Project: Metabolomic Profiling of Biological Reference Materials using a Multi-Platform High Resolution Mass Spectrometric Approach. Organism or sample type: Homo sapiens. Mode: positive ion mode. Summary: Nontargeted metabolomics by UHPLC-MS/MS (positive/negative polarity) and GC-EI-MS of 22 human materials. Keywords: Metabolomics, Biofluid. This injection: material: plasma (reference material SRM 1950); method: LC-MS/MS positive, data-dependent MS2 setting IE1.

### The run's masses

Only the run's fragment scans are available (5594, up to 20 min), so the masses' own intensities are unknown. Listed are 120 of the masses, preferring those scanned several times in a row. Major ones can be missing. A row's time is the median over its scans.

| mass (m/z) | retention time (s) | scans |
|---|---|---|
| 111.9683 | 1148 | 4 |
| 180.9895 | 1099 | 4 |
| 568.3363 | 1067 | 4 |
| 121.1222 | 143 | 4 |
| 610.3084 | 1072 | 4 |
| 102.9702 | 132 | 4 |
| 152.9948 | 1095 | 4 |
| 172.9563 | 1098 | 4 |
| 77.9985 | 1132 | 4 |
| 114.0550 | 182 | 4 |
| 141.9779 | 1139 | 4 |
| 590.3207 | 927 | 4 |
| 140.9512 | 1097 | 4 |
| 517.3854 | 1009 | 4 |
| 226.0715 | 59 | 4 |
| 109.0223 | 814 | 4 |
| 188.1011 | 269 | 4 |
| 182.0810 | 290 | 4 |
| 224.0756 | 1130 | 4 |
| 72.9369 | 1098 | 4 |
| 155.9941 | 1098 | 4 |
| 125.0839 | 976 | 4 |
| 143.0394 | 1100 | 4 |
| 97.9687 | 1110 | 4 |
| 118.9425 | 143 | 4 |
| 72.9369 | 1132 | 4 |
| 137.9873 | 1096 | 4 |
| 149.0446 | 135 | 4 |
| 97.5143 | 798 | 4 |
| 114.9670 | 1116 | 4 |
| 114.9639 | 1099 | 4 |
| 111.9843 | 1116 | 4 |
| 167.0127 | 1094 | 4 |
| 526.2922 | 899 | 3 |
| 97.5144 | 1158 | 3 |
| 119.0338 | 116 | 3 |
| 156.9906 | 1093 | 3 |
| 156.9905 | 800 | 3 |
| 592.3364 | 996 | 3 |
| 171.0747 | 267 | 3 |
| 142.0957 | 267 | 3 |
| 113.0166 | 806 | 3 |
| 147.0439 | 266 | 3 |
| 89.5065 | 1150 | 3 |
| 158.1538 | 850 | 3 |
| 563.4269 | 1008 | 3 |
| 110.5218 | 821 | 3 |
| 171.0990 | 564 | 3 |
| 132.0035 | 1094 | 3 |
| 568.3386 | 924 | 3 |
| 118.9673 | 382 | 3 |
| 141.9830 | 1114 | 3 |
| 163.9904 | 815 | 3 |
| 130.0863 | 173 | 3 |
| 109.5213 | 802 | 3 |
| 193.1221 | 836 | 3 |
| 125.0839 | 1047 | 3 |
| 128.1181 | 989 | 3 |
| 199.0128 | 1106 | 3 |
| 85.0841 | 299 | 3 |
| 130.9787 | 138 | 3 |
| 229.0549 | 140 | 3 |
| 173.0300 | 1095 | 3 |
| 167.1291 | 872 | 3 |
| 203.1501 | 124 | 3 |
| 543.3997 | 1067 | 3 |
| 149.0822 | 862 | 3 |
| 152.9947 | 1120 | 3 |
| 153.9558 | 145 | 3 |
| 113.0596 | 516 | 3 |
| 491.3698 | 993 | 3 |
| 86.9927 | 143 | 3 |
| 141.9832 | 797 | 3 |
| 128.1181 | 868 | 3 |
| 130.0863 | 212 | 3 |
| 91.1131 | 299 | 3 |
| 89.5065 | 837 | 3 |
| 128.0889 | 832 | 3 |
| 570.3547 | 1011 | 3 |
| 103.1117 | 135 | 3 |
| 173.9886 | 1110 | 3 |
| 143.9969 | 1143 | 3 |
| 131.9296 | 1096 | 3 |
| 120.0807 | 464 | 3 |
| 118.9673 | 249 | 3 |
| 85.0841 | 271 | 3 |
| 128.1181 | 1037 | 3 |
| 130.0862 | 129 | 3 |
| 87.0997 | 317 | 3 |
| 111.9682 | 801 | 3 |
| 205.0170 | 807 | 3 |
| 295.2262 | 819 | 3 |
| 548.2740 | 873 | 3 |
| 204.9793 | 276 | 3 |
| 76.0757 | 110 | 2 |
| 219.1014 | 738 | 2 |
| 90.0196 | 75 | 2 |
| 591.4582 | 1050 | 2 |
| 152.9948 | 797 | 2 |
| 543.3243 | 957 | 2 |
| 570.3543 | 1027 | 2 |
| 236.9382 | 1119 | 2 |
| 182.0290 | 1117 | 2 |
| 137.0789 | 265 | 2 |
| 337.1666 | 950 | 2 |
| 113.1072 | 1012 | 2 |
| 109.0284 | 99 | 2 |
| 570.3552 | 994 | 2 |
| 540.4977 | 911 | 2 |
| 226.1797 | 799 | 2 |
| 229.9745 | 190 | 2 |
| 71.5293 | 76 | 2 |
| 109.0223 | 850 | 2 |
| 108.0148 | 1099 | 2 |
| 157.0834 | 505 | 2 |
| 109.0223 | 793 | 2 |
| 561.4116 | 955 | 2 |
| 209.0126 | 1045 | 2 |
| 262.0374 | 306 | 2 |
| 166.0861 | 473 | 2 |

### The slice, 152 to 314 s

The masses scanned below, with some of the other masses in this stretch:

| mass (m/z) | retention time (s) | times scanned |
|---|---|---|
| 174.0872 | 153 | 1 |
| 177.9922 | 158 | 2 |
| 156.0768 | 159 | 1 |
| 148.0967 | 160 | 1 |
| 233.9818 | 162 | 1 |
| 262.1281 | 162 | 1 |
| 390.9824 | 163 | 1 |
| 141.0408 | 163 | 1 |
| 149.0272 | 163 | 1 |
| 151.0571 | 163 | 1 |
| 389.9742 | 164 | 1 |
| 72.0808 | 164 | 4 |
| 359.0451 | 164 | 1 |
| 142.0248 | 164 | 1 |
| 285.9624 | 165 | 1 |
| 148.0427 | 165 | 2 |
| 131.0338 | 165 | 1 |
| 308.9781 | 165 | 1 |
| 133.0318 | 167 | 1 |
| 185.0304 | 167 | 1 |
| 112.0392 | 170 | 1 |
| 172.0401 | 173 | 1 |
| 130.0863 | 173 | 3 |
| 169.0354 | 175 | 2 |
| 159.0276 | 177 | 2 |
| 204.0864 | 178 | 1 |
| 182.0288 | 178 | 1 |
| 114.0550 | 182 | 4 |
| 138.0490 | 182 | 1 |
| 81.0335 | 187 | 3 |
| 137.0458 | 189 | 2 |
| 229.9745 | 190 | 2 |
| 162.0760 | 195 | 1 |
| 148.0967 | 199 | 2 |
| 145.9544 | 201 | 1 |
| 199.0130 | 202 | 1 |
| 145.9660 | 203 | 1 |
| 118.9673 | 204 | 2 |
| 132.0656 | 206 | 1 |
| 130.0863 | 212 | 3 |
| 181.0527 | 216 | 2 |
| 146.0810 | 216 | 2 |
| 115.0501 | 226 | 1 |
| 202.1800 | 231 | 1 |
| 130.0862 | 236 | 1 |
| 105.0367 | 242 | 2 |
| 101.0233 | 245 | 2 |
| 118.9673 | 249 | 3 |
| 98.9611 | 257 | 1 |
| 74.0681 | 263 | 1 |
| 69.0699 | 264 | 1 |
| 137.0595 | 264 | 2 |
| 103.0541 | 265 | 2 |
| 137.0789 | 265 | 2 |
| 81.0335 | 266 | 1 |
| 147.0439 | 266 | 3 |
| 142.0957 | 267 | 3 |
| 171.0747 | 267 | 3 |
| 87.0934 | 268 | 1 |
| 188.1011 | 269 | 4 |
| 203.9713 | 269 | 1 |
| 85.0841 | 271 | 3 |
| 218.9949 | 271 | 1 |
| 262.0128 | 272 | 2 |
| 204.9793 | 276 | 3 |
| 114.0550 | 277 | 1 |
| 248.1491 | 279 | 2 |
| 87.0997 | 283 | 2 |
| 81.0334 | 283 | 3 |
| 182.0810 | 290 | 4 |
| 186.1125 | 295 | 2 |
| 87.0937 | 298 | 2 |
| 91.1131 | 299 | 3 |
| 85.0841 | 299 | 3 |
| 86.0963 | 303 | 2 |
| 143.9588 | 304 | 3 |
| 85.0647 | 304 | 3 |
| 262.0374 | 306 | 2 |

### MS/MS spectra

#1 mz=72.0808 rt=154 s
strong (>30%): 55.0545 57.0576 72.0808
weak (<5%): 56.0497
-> The ion is C4H10N+. Confidence 1.00.
Annotated peaks:
72.0808 precursor
56.0497 C3H6N+ loss of CH4
55.0545 C4H7+ loss of NH3

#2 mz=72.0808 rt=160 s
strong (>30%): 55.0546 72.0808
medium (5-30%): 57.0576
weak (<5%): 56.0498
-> The ion is C4H10N+. Confidence 1.00.
Annotated peaks:
72.0808 precursor
56.0498 C3H6N+ loss of CH4
55.0546 C4H7+ loss of NH3

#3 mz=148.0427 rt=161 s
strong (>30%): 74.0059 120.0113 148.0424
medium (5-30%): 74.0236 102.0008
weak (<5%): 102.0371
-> The ion is C5H10NO2S+. Confidence 0.99. Class: Carboxylic acids and derivatives.
Annotated peaks:
148.0424 precursor
120.0113 C3H6NO2S+ loss of C2H4
102.0371 C4H8NS+ loss of CH2O2
102.0008 C3H4NOS+ loss of C2H6O
74.0236 C2H4NO2+ loss of C3H6S
74.0059 C2H4NS+ loss of C3H6O2

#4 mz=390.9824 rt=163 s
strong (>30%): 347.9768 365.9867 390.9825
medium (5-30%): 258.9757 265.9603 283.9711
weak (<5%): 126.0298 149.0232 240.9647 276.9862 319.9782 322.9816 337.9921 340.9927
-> Reads as inorganic or metal-containing ion. Confidence 0.80.

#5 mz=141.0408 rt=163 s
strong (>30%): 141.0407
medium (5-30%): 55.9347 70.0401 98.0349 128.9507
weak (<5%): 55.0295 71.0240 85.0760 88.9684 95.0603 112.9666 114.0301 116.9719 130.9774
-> The ion is C4H5N4O2+. May be an in-source fragment. Confidence 0.97.
Annotated peaks:
141.0407 precursor
114.0301 C3H4N3O2+ loss of HCN
98.0349 C3H4N3O+ loss of HNCO
71.0240 C2H3N2O+ loss of C2H2N2O
55.0295 C2H3N2+ loss of C2H2N2O2

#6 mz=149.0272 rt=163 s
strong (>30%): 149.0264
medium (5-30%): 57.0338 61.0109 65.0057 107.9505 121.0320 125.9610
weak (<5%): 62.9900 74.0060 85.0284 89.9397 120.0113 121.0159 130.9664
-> Likely formula C5H8O3S ([M+H]+, ion C5H9O3S+). Confidence 0.74.
Annotated peaks:
149.0264 precursor
121.0320 C4H9O2S+ loss of CO
85.0284 C4H5O2+ loss of CH4OS
65.0057 CH5OS+ loss of C4H4O2
62.9900 CH3OS+ loss of C4H6O2
61.0109 C2H5S+ loss of C3H4O3
57.0338 C3H5O+ loss of C2H4O2S

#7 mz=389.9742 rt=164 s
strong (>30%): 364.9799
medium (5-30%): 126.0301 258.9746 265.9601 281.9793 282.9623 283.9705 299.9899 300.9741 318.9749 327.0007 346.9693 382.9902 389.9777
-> Reads as inorganic or metal-containing ion. Confidence 0.80.

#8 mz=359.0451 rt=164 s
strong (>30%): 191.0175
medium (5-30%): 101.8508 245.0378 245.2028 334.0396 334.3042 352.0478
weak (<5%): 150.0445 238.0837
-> Ion formula probably C10H8N8NaO6+. This ion alone may not settle the call. Confidence 0.66.
Annotated peaks:
191.0175 C5H4N4NaO3+

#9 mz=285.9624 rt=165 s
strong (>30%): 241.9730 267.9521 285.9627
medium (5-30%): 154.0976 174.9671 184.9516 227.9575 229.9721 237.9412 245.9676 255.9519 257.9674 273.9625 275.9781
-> Reads as inorganic or metal-containing ion. Confidence 0.65.

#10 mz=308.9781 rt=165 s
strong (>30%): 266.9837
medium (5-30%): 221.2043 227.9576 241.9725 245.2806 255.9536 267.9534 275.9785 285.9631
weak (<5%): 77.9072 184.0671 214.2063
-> Reads as inorganic or metal-containing ion. Confidence 0.65.

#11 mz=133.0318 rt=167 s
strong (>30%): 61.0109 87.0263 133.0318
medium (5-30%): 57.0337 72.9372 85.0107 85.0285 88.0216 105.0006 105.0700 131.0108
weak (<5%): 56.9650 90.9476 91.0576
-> Likely formula C5H8O2S ([M+H]+, ion C5H9O2S+). This scan alone may not settle the call. Confidence 0.86.
Chance of each structure for C5H8O2S [M+H]+:
3-methylsulfanyloxolan-2-one, CSC1CCOC1=O, p=0.38
other, p=0.62
Annotated peaks:
133.0318 precursor
105.0006 C3H5O2S+ loss of C2H4
87.0263 C4H7S+ loss of CH2O2
85.0285 C4H5O2+ loss of CH4S
85.0107 C4H5S+ loss of CH4O2
61.0109 C2H5S+ loss of C3H4O2
57.0337 C3H5O+ loss of C2H4OS

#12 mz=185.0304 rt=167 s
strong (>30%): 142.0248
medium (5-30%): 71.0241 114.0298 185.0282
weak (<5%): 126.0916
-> Likely formula C5H4N4O4 ([M+H]+, ion C5H5N4O4+). Confidence 0.97.
Chance of each structure for C5H4N4O4 [M+H]+:
5-Hydroxyisourate, O=C1N=C(O)C2(O)NC(O)=NC2=N1, p=0.36
1,3,6,8-Tetraazaspiro[4.4]nonane-2,4,7,9-tetrone, O=C1NC(=O)C2(N1)NC(=O)NC2=O, p=0.22
4-hydroxy-3,9-dihydropurine-2,6,8-trione, O=C1N=C2C(=O)NC(=O)NC2(O)N1, p=0.10
O=C1NC(=O)C23NC(=O)NC2(N1)O3, p=0.07
8,8-dihydroxy-3H-purine-2,6-dione, O=c1[nH]c(=O)c2c([nH]1)=NC(O)(O)N=2, p=0.07
other, p=0.18
Annotated peaks:
142.0248 C4H4N3O3+ loss of HNCO
114.0298 C3H4N3O2+ loss of C2HNO2
71.0241 C2H3N2O+

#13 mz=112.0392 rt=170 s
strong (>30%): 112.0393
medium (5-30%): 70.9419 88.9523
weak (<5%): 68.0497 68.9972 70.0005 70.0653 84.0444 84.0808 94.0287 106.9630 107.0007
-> The ion is C5H6NO2+.

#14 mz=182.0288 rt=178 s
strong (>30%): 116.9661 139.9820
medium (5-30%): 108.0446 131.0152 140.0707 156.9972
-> Reads as inorganic or metal-containing ion. Confidence 0.80.

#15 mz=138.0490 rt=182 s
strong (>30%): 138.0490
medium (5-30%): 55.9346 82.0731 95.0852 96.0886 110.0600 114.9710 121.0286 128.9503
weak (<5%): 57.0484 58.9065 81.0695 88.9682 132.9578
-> The ion is C5H5N4O+. The selected precursor is its M+1 isotope peak.

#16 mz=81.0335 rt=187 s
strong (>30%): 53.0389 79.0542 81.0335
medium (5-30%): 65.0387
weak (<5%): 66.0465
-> The ion is C5H5O+.

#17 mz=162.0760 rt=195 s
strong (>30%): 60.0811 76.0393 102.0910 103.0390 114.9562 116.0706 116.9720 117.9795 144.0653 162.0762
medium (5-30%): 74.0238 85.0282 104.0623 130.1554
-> Likely formula C6H11NO4 ([M+H]+, ion C6H12NO4+). Confidence 0.89.
Annotated peaks:
162.0762 precursor
144.0653 C6H10NO3+ loss of H2O
116.0706 C5H10NO2+ loss of CH2O2
103.0390 C4H7O3+ loss of C2H5NO
85.0282 C4H5O2+ loss of C2H7NO2
76.0393 C2H6NO2+ loss of C4H6O2
74.0238 C2H4NO2+ loss of C4H8O2
60.0811 C3H10N+

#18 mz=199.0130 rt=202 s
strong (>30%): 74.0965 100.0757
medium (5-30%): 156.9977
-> Formula: undetermined. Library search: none.

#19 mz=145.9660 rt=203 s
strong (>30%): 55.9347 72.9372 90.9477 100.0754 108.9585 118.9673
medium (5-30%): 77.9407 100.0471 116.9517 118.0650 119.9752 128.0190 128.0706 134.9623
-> Reads as inorganic or metal-containing ion. Confidence 0.80.

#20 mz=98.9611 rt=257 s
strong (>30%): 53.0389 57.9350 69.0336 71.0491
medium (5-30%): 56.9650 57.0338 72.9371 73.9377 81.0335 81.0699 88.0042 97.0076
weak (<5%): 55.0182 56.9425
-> Formula: undetermined. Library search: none.

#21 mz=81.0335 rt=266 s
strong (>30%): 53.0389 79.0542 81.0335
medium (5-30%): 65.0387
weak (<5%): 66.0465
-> The ion is C5H5O+.

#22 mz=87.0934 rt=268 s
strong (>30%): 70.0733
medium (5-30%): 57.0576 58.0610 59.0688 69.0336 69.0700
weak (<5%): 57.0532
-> Formula: undetermined. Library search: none.

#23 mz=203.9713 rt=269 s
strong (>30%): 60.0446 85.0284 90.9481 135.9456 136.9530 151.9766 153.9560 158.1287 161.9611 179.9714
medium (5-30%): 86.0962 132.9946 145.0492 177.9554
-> Reads as inorganic or metal-containing ion. Confidence 0.80.

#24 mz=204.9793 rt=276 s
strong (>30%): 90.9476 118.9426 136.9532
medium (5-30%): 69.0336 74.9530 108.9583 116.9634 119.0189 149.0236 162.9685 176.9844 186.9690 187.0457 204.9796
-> Reads as inorganic or metal-containing ion. Confidence 0.80.

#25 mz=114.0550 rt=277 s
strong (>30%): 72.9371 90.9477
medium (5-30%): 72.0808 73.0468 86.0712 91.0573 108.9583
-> Ion formula probably C5H8NO2+. May be an in-source fragment. Some main peaks are unassigned, so the spectrum may be mixed.

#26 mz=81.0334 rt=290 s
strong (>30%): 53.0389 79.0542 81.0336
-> The ion is C5H5O+.

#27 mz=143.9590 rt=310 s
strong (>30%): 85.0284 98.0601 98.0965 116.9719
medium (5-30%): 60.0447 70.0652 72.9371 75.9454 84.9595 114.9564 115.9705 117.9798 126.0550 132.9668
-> Reads as inorganic or metal-containing ion. Confidence 0.80.

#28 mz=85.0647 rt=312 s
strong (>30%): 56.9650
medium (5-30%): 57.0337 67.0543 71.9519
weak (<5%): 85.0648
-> Likely formula C5H8O ([M+H]+, ion C5H9O+).

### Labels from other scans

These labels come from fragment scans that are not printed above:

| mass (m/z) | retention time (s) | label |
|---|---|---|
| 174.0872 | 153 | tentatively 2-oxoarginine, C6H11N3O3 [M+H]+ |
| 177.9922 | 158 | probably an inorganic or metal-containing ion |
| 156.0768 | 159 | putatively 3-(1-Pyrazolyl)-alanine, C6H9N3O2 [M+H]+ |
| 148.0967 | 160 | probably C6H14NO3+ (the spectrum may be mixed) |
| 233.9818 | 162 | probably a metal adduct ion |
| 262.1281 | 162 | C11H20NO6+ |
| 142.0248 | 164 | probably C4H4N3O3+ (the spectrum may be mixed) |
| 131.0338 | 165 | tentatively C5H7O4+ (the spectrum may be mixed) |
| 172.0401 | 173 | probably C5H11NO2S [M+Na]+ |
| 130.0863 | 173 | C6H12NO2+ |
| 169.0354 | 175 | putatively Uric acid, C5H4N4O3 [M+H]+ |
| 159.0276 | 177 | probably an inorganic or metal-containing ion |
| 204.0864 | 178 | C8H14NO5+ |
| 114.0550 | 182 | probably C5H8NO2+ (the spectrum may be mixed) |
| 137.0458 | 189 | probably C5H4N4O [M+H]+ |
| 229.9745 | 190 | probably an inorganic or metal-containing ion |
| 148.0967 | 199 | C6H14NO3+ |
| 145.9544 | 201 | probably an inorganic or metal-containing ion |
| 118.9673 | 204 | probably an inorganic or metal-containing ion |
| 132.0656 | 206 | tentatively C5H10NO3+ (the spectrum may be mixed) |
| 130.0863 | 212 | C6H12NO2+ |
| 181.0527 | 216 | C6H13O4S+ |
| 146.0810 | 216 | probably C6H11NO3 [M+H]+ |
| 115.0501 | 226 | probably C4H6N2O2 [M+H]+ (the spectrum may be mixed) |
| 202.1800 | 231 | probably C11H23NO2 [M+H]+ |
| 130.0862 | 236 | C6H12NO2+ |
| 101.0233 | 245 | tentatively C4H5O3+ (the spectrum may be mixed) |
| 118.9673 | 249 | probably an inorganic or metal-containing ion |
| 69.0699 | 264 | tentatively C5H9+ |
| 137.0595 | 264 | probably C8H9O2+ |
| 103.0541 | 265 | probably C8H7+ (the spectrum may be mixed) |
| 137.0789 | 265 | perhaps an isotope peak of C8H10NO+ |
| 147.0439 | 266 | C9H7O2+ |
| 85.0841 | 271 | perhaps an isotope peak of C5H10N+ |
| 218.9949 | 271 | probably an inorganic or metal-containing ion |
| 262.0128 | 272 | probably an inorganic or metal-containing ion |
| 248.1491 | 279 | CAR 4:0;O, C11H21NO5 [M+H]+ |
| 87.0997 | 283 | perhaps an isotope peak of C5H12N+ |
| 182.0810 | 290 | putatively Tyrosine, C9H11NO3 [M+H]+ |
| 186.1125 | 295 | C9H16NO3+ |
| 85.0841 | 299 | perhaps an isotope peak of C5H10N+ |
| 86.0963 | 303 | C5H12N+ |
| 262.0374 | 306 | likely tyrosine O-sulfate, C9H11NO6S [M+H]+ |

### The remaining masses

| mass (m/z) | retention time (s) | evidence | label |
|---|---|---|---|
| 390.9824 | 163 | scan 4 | probably an inorganic or metal-containing ion |
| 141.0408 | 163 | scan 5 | probably C4H5N4O2+ |
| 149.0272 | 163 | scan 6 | probably C5H8O3S [M+H]+ |
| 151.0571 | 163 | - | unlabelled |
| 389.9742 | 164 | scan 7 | probably an inorganic or metal-containing ion |
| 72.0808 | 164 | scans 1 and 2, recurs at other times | C4H10N+ (perhaps background, or a peak's tail) |
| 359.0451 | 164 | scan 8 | tentatively C10H8N8NaO6+ |
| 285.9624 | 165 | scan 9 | probably an inorganic or metal-containing ion |
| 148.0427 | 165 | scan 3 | C5H10NO2S+ |
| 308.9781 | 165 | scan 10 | probably an inorganic or metal-containing ion |
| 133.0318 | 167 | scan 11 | probably C5H8O2S [M+H]+ |
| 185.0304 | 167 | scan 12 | probably C5H4N4O4 [M+H]+ |
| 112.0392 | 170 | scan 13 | probably C5H6NO2+ |
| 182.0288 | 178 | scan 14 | probably an inorganic or metal-containing ion |
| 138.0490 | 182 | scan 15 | perhaps an isotope peak of C5H5N4O+ |
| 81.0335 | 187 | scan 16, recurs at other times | probably C5H5O+ (perhaps background, or a peak's tail) |
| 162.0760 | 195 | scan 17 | probably C6H11NO4 [M+H]+ |
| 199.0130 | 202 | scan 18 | unlabelled |
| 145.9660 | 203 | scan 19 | probably an inorganic or metal-containing ion |
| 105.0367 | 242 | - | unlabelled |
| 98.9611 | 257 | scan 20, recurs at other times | unlabelled (perhaps background, or a peak's tail) |
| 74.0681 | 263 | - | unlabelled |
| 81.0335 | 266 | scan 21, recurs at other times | probably C5H5O+ (perhaps background, or a peak's tail) |
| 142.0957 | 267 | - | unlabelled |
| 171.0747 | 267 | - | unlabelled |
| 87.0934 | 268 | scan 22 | unlabelled |
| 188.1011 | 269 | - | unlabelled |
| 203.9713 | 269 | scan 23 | probably an inorganic or metal-containing ion |
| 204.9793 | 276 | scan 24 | probably an inorganic or metal-containing ion |
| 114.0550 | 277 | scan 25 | tentatively C5H8NO2+ (the spectrum may be mixed) |
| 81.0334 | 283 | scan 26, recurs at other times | probably C5H5O+ (perhaps background, or a peak's tail) |
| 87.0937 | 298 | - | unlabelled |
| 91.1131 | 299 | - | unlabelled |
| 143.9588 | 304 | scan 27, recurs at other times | probably an inorganic or metal-containing ion (perhaps background, or a peak's tail) |
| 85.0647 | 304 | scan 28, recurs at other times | probably C5H8O [M+H]+ (perhaps background, or a peak's tail) |